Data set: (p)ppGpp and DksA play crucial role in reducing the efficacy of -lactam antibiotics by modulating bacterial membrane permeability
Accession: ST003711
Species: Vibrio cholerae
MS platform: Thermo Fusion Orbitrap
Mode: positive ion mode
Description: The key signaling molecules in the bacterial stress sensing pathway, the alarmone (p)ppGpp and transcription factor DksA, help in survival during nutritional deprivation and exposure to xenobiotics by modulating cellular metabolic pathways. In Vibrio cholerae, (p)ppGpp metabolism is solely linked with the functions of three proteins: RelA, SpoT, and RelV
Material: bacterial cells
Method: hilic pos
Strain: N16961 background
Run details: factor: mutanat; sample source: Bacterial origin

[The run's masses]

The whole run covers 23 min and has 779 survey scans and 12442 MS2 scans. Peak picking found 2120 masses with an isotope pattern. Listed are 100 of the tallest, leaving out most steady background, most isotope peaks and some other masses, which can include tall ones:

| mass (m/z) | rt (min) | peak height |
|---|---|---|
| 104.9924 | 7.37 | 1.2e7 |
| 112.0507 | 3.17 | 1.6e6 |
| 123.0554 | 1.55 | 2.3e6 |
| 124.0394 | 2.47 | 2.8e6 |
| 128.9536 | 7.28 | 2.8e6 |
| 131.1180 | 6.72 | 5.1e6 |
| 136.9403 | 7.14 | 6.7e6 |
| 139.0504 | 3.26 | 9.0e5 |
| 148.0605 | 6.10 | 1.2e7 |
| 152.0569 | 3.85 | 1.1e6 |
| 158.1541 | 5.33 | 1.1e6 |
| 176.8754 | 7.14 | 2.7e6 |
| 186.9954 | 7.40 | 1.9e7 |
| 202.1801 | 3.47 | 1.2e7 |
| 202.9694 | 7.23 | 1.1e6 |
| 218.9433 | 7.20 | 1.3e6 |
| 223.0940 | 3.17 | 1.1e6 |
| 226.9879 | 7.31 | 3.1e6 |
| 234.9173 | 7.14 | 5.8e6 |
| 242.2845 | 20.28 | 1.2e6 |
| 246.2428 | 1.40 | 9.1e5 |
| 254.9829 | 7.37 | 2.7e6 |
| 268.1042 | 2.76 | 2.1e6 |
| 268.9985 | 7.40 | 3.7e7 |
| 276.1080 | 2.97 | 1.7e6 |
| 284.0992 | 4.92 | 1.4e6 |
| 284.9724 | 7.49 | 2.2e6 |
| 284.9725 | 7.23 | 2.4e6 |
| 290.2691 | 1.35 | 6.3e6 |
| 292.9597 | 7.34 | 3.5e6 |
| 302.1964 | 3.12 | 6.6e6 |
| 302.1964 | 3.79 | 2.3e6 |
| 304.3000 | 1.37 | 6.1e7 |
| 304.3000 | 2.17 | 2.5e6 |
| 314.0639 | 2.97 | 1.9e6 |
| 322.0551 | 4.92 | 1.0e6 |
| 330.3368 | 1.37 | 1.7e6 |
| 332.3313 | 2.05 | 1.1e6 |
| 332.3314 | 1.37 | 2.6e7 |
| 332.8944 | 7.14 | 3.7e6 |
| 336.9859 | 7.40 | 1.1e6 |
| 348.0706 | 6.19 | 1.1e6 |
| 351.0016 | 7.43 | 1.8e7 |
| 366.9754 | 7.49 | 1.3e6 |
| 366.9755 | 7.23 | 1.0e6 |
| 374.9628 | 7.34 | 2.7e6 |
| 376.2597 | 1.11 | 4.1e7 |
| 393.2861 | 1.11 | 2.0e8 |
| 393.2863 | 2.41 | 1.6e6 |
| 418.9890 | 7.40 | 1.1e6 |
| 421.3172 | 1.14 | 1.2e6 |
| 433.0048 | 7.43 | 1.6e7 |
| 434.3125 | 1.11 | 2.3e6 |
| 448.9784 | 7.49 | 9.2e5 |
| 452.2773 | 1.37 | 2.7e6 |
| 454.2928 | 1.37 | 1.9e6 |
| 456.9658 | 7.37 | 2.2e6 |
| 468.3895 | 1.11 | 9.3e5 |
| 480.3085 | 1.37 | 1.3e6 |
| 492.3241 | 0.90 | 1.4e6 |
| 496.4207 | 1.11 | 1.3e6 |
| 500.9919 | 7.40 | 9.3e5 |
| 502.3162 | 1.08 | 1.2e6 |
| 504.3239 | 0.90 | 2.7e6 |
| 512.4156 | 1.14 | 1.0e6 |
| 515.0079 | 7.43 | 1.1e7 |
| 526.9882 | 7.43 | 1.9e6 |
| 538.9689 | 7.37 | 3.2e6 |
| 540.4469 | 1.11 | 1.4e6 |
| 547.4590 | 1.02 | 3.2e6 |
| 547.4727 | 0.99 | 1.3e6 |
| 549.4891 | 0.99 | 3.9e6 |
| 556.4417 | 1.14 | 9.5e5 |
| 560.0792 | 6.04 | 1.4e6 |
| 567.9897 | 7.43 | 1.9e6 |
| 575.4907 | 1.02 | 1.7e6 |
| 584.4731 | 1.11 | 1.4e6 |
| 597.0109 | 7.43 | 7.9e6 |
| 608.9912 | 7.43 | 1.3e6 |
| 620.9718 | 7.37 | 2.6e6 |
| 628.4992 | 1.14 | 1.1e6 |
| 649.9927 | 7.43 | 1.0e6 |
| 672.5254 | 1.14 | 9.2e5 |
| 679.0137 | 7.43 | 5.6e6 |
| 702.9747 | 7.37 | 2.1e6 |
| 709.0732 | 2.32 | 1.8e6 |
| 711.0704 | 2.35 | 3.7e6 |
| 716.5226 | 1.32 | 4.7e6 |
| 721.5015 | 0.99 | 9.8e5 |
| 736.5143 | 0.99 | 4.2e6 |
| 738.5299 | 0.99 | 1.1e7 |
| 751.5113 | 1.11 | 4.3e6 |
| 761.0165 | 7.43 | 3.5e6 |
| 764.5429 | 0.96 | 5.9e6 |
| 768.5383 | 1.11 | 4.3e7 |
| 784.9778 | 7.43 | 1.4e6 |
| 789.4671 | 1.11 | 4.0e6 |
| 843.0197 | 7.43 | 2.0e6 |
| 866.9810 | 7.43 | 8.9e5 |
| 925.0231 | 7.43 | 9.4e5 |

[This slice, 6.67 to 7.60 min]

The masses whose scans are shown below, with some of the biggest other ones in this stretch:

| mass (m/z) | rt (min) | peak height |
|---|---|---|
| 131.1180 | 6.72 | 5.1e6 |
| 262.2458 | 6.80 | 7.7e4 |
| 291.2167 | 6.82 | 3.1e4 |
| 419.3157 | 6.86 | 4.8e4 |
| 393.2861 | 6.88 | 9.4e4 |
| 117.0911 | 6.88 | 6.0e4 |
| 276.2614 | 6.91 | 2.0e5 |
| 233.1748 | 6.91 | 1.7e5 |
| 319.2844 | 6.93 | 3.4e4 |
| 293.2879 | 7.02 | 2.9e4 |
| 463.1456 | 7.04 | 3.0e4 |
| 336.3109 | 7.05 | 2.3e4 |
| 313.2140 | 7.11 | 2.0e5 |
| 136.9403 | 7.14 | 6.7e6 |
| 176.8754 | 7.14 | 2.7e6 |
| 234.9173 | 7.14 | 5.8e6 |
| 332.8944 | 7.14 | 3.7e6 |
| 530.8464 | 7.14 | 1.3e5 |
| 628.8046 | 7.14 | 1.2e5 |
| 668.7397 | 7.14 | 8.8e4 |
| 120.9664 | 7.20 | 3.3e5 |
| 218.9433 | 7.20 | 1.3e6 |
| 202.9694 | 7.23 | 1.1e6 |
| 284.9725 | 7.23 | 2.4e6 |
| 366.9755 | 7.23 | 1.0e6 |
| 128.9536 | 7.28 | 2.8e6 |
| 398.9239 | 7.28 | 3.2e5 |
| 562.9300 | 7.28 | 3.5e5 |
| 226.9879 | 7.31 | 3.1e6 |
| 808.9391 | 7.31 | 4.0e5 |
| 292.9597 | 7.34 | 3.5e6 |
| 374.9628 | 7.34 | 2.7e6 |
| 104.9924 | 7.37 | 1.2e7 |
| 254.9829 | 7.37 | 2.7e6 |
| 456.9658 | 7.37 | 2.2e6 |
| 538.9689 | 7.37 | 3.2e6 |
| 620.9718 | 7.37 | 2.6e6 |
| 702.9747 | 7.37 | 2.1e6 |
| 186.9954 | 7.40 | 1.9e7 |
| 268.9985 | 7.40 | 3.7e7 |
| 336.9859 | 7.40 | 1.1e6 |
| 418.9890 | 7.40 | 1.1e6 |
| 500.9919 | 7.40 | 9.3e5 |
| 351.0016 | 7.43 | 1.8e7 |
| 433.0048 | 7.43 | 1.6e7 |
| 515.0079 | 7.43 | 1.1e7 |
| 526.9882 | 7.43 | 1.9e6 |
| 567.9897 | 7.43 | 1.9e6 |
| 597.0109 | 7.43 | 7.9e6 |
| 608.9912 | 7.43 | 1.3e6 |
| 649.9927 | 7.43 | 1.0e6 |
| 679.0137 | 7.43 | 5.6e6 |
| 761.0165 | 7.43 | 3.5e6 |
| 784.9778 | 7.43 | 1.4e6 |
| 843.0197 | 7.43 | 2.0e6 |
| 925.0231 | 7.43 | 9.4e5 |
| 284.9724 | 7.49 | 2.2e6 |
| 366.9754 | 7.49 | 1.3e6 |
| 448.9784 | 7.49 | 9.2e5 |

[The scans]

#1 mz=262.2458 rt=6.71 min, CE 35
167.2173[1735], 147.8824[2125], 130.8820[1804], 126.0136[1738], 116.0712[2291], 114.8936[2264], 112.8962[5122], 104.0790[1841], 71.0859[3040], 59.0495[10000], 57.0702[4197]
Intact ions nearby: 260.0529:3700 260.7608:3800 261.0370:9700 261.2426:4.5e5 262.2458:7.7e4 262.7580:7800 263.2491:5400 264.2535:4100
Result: Composition C15H33O3+; not identified further. The selected precursor is its M+1 isotope peak.

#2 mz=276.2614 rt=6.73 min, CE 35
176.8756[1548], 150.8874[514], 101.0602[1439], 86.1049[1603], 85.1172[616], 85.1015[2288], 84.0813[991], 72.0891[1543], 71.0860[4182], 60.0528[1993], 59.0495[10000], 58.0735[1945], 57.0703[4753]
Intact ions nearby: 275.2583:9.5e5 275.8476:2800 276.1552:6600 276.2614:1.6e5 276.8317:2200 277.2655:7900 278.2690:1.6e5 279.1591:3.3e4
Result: Ion C16H35O3+, likely [M+H]+ of C16H34O3; structure open. The selected precursor is its M+1 isotope peak.

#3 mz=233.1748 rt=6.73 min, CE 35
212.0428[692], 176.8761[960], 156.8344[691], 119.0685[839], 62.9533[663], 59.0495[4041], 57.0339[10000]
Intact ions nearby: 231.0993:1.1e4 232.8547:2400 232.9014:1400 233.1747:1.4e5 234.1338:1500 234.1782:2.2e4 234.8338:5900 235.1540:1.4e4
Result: Tentative composition C12H25O4+.
Fragment ions: 57.0339: C3H5O+ loss of C9H20O3; 59.0495: C3H7O+ loss of C9H18O3
Chance of each structure: CC(O)COC(C)COCC(C)OCC(C)O as [M+H-H2O]+, p=4%; Tetrapropylene glycol, CC(O)COC(C)COC(C)COC(C)CO as [M+H-H2O]+, p=4%; CC=COCC(C)OCC(C)OCC(C)O as [M+H]+, p=3%; none of these, p=89%

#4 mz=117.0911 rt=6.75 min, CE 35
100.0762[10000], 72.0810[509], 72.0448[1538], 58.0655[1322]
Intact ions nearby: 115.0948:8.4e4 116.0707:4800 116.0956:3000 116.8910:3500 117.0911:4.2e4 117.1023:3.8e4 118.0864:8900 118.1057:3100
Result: Tentative composition C6H13O2+. Possibly formed in the source. Much of the strong signal is not assigned to this ion. The spectrum may be mixed.

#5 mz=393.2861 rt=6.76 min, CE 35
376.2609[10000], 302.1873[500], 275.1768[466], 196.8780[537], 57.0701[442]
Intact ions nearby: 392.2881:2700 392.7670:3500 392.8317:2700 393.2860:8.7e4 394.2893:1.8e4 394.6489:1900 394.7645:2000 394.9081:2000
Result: [M+NH4]+ of C21H33N3O3; a weak lead is CC(C)(C)C(=O)Nc1cc(NC(=O)C(C)(C)C)cc(NC(=O)C(C)(C)C)c1 or something close to it. Class: Benzene and substituted derivatives.
Fragment ions: 57.0701: C4H9+; 275.1768: C16H23N2O2+ loss of C5H14N2O; 376.2609: C21H34N3O3+ loss of NH3
Chance of each structure for C21H33N3O3 [M+NH4]+: CC(C)(C)C(=O)Nc1cc(NC(=O)C(C)(C)C)cc(NC(=O)C(C)(C)C)c1, p=36%; none of these, p=64%

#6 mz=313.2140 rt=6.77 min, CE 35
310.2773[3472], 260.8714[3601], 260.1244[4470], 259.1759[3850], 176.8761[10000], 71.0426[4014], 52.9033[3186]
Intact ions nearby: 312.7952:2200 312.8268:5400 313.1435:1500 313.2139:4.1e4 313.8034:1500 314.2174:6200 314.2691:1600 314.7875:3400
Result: Composition C16H34KO3+; not identified further. Another ion of the same compound would help confirm this. Much of the strong signal is not assigned to this ion.

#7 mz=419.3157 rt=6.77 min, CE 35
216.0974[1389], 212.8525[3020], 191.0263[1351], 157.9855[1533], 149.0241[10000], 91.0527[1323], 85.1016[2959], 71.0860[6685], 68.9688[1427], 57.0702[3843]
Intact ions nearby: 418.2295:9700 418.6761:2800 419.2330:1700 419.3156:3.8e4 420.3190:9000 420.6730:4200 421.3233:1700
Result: Tentative formulas, best first: C26H43O4+, score 0.60. Assuming C26H43O4+: assigned ions: 149.0241 C8H5O3+, 85.1016 C6H13+, 71.0860 C5H11+, 57.0702 C4H9+. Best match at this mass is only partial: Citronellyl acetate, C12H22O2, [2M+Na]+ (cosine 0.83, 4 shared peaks).

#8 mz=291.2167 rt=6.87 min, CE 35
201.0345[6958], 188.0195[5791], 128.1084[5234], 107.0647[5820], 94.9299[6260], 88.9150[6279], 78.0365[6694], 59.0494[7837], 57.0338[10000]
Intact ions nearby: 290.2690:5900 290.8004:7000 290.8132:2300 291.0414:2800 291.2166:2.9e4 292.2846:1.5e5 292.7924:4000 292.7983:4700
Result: Tentative composition C15H31O5+. Much of the strong signal is not assigned to this ion.

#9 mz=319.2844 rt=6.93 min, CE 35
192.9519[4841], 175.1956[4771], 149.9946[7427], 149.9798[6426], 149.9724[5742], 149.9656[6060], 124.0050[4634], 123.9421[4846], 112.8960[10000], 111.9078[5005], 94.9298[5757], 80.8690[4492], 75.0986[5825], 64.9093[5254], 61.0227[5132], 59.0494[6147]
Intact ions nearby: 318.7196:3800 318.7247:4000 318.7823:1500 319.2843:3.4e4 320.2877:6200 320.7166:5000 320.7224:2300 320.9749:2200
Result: Tentative composition C18H39O4+. A better scan would help confirm this. Much of the strong signal is not assigned to this ion.

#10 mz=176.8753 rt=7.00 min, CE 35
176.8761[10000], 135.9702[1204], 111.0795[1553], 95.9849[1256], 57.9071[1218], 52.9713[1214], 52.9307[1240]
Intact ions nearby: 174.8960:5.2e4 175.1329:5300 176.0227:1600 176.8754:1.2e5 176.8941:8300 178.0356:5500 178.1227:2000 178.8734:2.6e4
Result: Likely inorganic or metal-containing ion.

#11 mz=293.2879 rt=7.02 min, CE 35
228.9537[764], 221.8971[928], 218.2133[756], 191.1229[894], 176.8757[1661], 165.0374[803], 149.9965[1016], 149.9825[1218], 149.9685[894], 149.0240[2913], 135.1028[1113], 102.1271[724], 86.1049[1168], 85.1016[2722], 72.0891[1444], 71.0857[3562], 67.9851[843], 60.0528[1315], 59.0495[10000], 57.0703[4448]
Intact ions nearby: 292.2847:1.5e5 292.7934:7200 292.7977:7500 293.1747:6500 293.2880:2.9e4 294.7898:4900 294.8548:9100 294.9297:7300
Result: Ion C16H38NO3+, likely [M+NH4]+ of C16H34O3; structure open. The selected precursor is its M+1 isotope peak.

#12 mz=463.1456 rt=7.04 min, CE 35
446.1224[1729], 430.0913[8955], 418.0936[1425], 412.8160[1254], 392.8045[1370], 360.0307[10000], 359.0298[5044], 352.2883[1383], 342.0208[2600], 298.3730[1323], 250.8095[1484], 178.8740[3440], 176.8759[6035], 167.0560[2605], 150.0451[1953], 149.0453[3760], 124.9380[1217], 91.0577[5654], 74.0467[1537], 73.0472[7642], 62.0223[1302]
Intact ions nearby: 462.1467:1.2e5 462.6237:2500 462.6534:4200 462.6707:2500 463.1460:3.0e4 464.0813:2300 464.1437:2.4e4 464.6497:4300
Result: Likely siloxane background ion.

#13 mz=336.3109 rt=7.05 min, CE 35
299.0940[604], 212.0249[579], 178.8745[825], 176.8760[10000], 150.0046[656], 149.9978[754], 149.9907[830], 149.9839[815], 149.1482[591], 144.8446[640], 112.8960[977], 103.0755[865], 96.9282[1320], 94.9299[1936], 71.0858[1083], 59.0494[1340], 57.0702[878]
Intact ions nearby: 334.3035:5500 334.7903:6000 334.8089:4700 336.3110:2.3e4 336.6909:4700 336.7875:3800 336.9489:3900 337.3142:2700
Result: Tentative composition C18H42NO4+. Another ion of the same compound would help confirm this. Much of the strong signal is not assigned to this ion.

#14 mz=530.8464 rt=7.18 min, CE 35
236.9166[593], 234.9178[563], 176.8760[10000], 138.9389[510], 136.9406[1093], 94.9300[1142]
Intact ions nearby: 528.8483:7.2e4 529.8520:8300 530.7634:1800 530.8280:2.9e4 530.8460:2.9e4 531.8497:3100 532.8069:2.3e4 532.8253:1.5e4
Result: Likely inorganic or metal-containing ion. The spectrum may be mixed.

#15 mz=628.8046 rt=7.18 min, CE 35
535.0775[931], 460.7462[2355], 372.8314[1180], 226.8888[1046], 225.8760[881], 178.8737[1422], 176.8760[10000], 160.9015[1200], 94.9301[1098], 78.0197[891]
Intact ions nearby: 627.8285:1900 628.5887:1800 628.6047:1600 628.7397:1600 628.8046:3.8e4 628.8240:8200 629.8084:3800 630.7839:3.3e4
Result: Likely inorganic or metal-containing ion.

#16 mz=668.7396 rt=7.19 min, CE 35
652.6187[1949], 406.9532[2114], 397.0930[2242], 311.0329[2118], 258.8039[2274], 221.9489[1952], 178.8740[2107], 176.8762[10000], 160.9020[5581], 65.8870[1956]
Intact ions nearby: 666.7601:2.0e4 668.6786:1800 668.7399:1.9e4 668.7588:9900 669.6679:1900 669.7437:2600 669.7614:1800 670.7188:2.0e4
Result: Likely inorganic or metal-containing ion.

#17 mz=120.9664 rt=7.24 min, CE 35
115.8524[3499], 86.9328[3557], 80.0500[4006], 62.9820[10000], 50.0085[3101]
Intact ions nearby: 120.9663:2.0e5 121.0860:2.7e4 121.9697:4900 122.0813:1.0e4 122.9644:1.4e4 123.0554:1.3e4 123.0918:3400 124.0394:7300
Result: Likely inorganic or metal-containing ion.

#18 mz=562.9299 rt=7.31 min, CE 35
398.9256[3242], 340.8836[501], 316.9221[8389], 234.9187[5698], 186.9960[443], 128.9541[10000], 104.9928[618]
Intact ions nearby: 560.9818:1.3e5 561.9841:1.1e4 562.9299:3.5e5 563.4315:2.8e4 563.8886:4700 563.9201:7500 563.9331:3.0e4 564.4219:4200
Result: Likely inorganic or metal-containing ion.

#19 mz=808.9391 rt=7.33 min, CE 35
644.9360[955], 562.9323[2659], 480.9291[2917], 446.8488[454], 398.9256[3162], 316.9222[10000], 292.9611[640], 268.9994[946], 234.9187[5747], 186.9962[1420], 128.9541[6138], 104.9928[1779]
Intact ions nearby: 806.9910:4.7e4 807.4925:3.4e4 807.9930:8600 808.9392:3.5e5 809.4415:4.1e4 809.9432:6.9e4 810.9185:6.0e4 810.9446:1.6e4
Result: Likely salt cluster ion: C16H27O20PNa7K2+.

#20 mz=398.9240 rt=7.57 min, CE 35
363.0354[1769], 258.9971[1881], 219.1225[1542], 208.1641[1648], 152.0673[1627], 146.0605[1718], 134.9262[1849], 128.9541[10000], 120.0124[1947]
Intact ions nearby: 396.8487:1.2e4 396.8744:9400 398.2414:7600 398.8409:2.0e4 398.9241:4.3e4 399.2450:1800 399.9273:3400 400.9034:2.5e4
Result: Likely inorganic or metal-containing ion. A better scan would help confirm this.

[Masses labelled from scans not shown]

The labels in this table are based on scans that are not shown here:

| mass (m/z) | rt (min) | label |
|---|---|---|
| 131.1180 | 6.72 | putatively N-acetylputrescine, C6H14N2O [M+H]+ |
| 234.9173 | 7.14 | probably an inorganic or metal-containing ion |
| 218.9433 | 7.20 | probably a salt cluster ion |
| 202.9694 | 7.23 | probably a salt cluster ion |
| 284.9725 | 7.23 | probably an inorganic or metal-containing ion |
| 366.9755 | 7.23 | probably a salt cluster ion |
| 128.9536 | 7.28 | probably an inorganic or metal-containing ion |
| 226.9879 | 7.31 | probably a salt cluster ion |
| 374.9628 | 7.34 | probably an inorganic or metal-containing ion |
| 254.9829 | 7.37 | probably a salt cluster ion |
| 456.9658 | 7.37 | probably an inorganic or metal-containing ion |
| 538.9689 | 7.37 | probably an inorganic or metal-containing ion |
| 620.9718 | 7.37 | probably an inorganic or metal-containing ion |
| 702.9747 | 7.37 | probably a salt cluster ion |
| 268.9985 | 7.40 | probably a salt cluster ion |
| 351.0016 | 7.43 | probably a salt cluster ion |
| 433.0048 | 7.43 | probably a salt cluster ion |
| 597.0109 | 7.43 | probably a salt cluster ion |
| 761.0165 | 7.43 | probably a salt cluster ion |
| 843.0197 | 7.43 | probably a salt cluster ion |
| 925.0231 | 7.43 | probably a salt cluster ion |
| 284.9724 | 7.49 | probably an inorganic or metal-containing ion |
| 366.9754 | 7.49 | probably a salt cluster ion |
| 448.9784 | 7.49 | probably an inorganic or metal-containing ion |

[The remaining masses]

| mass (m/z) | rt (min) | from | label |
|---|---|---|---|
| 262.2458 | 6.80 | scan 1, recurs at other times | perhaps an isotope peak of C15H33O3+ (perhaps background, or a peak's tail) |
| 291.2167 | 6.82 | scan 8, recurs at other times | tentatively C15H31O5+ (the spectrum may be mixed) (perhaps background, or a peak's tail) |
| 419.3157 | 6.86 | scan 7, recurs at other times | no label (perhaps background, or a peak's tail) |
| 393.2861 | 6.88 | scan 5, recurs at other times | tentatively CC(C)(C)C(=O)Nc1cc(NC(=O)C(C)(C)C)cc(NC(=O)C(C)(C)C)c1 or an isomer, C21H33N3O3 [M+NH4]+, usually a lab contaminant (perhaps background, or a peak's tail) |
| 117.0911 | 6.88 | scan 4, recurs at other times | tentatively C6H13O2+ (the spectrum may be mixed) (perhaps background, or a peak's tail) |
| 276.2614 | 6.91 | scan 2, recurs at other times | perhaps an isotope peak of C16H35O3+ (perhaps background, or a peak's tail) |
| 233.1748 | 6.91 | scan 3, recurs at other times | tentatively C12H25O4+ (perhaps background, or a peak's tail) |
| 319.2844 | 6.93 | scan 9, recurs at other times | tentatively C18H39O4+ (the spectrum may be mixed) (perhaps background, or a peak's tail) |
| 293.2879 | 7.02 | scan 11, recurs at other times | perhaps an isotope peak of C16H38NO3+ (perhaps background, or a peak's tail) |
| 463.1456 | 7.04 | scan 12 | probably a siloxane background ion |
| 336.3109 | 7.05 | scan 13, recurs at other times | tentatively C18H42NO4+ (the spectrum may be mixed) (perhaps background, or a peak's tail) |
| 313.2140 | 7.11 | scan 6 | probably C16H34KO3+ (the spectrum may be mixed) |
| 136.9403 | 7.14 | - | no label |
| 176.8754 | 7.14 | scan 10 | probably an inorganic or metal-containing ion |
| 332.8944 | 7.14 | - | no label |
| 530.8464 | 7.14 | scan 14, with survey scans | probably an isotope peak of 528.8483 |
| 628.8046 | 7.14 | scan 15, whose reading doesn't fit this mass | no label |
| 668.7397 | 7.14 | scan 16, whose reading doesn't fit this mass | no label |
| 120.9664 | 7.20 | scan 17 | probably an inorganic or metal-containing ion |
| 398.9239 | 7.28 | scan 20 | probably an inorganic or metal-containing ion |
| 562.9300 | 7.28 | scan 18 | probably an inorganic or metal-containing ion |
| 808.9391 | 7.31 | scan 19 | probably a salt cluster ion |
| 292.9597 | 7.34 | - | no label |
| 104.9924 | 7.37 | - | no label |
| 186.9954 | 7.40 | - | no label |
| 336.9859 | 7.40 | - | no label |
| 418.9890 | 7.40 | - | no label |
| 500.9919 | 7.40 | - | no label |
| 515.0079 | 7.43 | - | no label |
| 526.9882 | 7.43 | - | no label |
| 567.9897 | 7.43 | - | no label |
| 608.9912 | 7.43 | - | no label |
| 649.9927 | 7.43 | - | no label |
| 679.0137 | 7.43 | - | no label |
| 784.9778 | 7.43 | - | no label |